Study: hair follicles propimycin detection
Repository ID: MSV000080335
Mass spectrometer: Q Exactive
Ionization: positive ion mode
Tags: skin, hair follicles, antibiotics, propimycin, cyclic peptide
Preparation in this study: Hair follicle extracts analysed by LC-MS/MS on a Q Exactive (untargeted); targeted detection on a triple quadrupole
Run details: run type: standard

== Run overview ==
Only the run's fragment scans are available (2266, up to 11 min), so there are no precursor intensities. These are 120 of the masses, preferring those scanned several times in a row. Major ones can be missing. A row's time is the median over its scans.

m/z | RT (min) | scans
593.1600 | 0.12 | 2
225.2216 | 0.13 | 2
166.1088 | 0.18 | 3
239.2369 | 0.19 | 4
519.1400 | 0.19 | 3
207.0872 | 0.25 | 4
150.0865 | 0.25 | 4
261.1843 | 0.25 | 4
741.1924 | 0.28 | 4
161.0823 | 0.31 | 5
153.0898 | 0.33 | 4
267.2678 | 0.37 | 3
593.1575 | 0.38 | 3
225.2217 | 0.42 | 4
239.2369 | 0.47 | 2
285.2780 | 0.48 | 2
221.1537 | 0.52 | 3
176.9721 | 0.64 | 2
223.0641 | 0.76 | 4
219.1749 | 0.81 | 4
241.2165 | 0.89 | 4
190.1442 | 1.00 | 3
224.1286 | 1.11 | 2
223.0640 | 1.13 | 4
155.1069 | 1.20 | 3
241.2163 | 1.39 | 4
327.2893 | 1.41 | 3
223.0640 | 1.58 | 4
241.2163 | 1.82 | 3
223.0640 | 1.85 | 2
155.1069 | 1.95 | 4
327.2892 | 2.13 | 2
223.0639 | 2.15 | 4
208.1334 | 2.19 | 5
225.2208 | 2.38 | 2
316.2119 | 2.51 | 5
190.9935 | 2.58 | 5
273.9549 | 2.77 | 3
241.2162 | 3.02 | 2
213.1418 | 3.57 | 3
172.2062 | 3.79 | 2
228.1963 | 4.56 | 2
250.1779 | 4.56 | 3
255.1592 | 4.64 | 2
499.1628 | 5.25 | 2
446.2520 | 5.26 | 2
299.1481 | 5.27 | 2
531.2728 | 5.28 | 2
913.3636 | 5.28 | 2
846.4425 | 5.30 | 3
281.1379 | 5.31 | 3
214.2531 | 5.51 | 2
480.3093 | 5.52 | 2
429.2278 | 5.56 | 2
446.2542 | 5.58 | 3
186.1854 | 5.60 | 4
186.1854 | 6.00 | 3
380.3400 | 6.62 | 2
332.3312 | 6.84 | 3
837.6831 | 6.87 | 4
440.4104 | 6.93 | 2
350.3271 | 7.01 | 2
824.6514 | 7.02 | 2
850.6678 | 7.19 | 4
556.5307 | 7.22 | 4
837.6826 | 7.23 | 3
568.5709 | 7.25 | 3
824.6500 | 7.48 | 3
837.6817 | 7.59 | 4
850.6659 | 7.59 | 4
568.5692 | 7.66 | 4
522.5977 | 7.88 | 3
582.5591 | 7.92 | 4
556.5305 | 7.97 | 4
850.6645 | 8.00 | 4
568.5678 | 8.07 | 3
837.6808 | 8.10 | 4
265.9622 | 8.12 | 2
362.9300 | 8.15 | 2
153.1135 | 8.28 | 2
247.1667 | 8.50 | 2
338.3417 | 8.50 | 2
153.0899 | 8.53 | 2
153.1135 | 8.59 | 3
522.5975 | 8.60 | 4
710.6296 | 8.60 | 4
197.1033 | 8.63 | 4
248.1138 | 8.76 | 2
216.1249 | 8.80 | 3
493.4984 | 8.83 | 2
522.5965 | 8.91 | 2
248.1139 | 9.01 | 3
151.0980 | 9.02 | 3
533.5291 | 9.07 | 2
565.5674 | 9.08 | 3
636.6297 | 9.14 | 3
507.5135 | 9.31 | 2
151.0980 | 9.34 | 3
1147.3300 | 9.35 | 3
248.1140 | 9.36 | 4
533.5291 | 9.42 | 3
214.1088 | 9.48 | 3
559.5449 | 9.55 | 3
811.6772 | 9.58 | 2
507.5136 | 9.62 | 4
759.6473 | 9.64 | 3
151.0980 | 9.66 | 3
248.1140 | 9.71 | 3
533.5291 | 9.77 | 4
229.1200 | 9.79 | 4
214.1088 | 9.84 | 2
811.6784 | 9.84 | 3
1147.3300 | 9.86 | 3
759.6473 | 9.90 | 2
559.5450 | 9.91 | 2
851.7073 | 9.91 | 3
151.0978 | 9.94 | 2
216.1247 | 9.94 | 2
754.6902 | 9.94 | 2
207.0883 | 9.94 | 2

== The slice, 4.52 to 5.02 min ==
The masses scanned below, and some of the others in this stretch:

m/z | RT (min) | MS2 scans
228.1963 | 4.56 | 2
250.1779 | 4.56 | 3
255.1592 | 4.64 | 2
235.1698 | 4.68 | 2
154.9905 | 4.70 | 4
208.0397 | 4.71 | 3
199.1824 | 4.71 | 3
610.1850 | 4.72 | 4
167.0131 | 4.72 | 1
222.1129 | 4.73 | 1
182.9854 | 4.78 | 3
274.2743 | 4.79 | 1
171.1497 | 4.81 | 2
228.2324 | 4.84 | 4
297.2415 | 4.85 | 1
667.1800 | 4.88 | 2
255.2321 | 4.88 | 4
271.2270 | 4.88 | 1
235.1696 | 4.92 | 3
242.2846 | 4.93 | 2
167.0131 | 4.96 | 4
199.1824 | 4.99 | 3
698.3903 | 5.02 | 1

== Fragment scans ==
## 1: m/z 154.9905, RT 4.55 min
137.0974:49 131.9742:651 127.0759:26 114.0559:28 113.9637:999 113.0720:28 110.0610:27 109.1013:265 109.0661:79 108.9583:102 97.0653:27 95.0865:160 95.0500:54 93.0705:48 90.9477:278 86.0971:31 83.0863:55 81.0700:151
Probably not a sample metabolite as such: iron adduct ion, FeC4H7N2O+.

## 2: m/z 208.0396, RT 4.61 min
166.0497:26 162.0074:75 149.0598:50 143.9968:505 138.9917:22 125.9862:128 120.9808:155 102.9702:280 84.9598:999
Probably not a sample metabolite as such: calcium adduct ion, CaC7H10N3O2+.

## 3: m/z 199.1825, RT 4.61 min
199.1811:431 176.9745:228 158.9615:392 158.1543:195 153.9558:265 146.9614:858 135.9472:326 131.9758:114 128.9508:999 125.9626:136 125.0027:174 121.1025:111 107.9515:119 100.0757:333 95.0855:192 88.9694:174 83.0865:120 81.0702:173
Small ions: 95.0855 C7H11+, 83.0865 C6H11+, 81.0702 C6H9+.

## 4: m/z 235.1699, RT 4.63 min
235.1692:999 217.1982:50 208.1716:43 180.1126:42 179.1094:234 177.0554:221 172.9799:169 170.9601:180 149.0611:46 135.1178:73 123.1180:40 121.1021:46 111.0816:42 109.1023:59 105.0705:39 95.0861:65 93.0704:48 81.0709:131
Tentative composition C15H23O2+.

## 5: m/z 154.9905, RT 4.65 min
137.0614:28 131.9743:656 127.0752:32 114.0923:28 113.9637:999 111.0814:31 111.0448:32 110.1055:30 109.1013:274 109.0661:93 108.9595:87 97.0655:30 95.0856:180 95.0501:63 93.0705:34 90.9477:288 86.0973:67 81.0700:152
Probably not a sample metabolite as such: iron adduct ion, FeC4H7N2O+.

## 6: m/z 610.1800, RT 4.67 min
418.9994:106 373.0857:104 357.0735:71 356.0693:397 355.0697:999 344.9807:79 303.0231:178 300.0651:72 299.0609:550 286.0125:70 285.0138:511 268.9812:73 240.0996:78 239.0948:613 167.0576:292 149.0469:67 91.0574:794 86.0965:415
Likely siloxane background ion.

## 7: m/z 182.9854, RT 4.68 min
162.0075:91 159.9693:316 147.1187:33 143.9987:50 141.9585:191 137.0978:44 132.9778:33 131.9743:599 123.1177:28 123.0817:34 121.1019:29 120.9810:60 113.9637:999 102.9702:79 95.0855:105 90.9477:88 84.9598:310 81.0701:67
Likely inorganic or metal-containing ion.

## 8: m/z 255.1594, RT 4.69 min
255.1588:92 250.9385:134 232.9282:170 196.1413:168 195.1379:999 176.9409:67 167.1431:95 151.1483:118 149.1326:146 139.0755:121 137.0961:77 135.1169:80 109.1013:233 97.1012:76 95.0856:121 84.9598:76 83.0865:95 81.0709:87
Ion C14H23O4+, likely [M+H]+ of C14H22O4; structure open.
Annotated peaks:
- 81.0709: C6H9+ loss of C8H14O4
- 83.0865: C6H11+ loss of C8H12O4
- 95.0856: C7H11+ loss of C7H12O4
- 97.1012: C7H13+ loss of C7H10O4
- 109.1013: C8H13+ loss of C6H10O4
- 135.1169: C10H15+ loss of C4H8O4
- 137.0961: C9H13O+ loss of C5H10O3
- 139.0755: C8H11O2+ loss of C6H12O2
- 149.1326: C11H17+ loss of C3H6O4
- 151.1483: C11H19+ loss of C3H4O4
- 167.1431: C11H19O+ loss of C3H4O3
- 195.1379: C12H19O2+ loss of C2H4O2
- 255.1588: precursor

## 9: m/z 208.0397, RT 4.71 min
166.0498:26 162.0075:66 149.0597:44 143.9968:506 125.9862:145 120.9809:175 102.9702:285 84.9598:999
Probably not a sample metabolite as such: calcium adduct ion, CaC7H10N3O2+.

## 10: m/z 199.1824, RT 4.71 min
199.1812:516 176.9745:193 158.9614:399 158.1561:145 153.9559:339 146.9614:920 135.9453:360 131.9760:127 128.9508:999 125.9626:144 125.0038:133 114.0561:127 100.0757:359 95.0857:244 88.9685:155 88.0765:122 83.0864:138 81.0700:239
Tentative composition C11H23N2O+. This spectrum alone may not be enough to confirm it. Much of the strong signal is not assigned to this ion.

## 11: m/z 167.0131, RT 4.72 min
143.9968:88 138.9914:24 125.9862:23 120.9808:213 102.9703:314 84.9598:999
Likely inorganic or metal-containing ion.

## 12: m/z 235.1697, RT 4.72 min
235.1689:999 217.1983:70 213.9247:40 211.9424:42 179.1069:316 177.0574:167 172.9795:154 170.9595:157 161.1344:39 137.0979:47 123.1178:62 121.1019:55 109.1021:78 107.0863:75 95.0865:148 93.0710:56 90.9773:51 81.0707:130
Ion C15H23O2+, likely [M+H]+ of C15H22O2; structure open.
Ranked candidates for C15H22O2 [M+H]+:
- Polygodial, CC1(C)CCCC2(C)C(C=O)C(C=O)=CCC12 (28%)
- CC(C=CC1CCC(C)=CC1(C)C)=CC(=O)O (3%)
- something else (69%)
Annotated peaks:
- 81.0707: C6H9+ loss of C9H14O2
- 93.0710: C7H9+ loss of C8H14O2
- 95.0865: C7H11+ loss of C8H12O2
- 107.0863: C8H11+ loss of C7H12O2
- 109.1021: C8H13+ loss of C7H10O2
- 121.1019: C9H13+ loss of C6H10O2
- 123.1178: C9H15+ loss of C6H8O2
- 179.1069: C11H15O2+ loss of C4H8
- 235.1689: precursor

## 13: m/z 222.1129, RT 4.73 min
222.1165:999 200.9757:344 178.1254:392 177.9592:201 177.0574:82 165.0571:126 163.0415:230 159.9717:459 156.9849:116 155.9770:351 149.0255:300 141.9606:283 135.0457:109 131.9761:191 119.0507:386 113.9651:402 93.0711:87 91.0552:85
Losses from the precursor: C5H7NO3 to 93.0711. Small ions: 93.0711 C7H9+, 91.0552 C7H7+. Commonly read as 91.0552 (benzyl or tropylium), though other structures fit.

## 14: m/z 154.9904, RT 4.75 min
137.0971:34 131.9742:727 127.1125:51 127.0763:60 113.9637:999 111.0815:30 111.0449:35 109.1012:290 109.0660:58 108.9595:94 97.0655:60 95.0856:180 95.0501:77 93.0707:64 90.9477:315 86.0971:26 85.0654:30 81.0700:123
Probably not a sample metabolite as such: iron adduct ion, FeC4H7N2O+.

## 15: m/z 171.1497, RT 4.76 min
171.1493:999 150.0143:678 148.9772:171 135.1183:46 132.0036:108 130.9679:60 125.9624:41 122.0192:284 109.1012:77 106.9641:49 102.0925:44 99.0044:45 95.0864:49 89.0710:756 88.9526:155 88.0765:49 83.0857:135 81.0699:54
Tentative composition C9H19N2O+. This spectrum alone may not be enough to confirm it.

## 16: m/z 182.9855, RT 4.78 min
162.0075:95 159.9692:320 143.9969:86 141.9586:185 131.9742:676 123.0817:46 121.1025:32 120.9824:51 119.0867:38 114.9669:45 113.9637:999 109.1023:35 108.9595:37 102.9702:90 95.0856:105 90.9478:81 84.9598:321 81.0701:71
Likely inorganic or metal-containing ion.

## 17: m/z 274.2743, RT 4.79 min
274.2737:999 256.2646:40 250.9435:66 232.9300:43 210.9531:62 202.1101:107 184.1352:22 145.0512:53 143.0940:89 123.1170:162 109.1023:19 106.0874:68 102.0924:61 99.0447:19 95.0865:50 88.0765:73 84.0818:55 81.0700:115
The ion is C16H36NO2+.
Annotated peaks:
- 81.0700: C6H9+
- 95.0865: C7H11+
- 109.1023: C8H13+
- 123.1170: C9H15+
- 256.2646: C16H34NO+ loss of H2O
- 274.2737: precursor

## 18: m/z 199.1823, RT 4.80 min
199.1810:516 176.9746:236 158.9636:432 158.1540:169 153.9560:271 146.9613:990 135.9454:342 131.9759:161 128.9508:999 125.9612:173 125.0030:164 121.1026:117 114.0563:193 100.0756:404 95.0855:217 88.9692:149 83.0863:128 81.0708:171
Tentative composition C11H23N2O+. This spectrum alone may not be enough to confirm it. Much of the strong signal is not assigned to this ion.

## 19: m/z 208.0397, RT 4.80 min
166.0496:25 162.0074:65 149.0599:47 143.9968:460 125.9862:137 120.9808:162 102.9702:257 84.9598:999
Probably not a sample metabolite as such: calcium adduct ion, CaC7H10N3O2+.

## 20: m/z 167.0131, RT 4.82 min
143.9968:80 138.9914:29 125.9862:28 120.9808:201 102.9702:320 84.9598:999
Likely inorganic or metal-containing ion.

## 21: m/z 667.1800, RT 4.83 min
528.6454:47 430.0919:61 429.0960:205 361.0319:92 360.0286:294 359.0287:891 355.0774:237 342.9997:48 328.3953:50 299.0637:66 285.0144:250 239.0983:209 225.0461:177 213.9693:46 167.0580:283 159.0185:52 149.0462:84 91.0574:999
Likely siloxane background ion.

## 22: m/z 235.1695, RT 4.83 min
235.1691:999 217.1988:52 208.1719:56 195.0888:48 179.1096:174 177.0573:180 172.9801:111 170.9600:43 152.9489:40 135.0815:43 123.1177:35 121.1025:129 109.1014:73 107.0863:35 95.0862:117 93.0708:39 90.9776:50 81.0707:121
Tentative composition C15H23O2+.

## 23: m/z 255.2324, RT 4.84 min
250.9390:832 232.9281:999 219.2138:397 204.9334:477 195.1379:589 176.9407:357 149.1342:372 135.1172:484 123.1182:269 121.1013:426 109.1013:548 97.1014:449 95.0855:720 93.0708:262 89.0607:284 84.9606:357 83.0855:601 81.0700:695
The ion is C16H31O2+.
Annotated peaks:
- 81.0700: C6H9+ loss of C10H22O2
- 83.0855: C6H11+ loss of C10H20O2
- 93.0708: C7H9+
- 95.0855: C7H11+ loss of C9H20O2
- 97.1014: C7H13+ loss of C9H18O2
- 109.1013: C8H13+ loss of C8H18O2
- 121.1013: C9H13+
- 123.1182: C9H15+ loss of C7H16O2
- 135.1172: C10H15+

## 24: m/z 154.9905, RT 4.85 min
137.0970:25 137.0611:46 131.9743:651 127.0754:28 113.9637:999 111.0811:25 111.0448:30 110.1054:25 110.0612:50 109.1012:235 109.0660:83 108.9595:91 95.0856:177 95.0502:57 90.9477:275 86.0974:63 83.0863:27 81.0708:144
Probably not a sample metabolite as such: iron adduct ion, FeC4H7N2O+.

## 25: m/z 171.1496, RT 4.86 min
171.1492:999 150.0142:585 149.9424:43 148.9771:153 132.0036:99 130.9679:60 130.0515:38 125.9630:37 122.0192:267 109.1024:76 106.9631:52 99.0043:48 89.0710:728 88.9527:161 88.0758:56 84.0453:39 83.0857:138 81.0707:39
Small ions: 109.1024 C8H13+, 89.0710 C3H9N2O+, 88.0758 C4H10NO+, 84.0453 C4H6NO+, 83.0857 C6H11+, 81.0707 C6H9+.

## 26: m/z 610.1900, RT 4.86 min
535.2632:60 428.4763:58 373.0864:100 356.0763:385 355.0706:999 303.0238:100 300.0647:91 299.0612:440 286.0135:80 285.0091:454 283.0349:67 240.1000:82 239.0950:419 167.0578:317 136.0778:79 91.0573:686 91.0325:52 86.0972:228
Likely siloxane background ion.

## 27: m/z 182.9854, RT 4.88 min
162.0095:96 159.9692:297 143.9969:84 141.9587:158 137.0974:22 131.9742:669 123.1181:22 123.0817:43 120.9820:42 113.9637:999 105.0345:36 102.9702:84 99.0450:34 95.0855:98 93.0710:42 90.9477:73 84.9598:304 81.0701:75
Likely inorganic or metal-containing ion.

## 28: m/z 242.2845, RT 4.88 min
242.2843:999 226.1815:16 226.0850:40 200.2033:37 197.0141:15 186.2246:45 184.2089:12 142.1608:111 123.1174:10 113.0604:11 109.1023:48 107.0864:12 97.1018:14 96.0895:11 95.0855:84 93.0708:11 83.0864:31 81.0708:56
The ion is C16H36N+. This scan alone may not settle the call.

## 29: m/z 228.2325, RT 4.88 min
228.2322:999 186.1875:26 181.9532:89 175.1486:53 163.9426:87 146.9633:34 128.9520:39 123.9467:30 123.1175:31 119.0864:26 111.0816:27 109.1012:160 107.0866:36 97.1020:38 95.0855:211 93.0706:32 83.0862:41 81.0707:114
The ion is C14H30NO+. This scan alone may not settle the call.
Annotated peaks:
- 81.0707: C6H9+
- 83.0862: C6H11+ loss of C8H19NO
- 93.0706: C7H9+
- 95.0855: C7H11+
- 97.1020: C7H13+ loss of C7H17NO
- 107.0866: C8H11+
- 109.1012: C8H13+
- 111.0816: C7H11O+
- 123.1175: C9H15+
- 228.2322: precursor

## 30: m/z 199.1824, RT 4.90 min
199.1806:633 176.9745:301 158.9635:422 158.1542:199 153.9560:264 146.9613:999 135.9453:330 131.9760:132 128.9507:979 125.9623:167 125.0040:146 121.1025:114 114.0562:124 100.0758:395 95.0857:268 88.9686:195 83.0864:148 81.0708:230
Tentative composition C11H23N2O+. This spectrum alone may not be enough to confirm it. Much of the strong signal is not assigned to this ion.

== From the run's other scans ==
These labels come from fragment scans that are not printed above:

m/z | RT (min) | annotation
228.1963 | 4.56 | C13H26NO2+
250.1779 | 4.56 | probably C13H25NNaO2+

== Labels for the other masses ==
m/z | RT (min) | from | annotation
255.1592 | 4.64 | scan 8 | probably C14H22O4 [M+H]+
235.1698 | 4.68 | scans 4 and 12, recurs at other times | probably C15H22O2 [M+H]+ (perhaps background, or a peak's tail)
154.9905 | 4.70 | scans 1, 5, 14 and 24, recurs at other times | probably an iron adduct ion (perhaps background, or a peak's tail)
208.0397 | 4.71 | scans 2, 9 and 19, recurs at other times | probably a calcium adduct ion (perhaps background, or a peak's tail)
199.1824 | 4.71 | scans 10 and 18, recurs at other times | tentatively C11H23N2O+ (the spectrum may be mixed) (perhaps background, or a peak's tail)
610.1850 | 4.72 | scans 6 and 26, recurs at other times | probably a siloxane background ion (perhaps background, or a peak's tail)
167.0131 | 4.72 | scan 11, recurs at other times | probably an inorganic or metal-containing ion (perhaps background, or a peak's tail)
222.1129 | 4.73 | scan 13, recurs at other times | unassigned (perhaps background, or a peak's tail)
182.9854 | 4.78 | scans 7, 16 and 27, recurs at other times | probably an inorganic or metal-containing ion (perhaps background, or a peak's tail)
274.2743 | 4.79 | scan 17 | C16H36NO2+
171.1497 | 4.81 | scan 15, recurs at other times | tentatively C9H19N2O+ (perhaps background, or a peak's tail)
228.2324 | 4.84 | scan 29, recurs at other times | probably C14H30NO+ (perhaps background, or a peak's tail)
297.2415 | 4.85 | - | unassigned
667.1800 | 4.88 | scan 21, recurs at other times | probably a siloxane background ion (perhaps background, or a peak's tail)
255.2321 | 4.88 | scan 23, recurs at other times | C16H31O2+ (perhaps background, or a peak's tail)
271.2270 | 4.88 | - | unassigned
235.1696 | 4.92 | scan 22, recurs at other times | tentatively C15H23O2+ (perhaps background, or a peak's tail)
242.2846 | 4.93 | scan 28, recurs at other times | probably C16H36N+ (perhaps background, or a peak's tail)
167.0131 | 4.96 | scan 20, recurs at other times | probably an inorganic or metal-containing ion (perhaps background, or a peak's tail)
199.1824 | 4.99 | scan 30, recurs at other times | tentatively C11H23N2O+ (the spectrum may be mixed) (perhaps background, or a peak's tail)
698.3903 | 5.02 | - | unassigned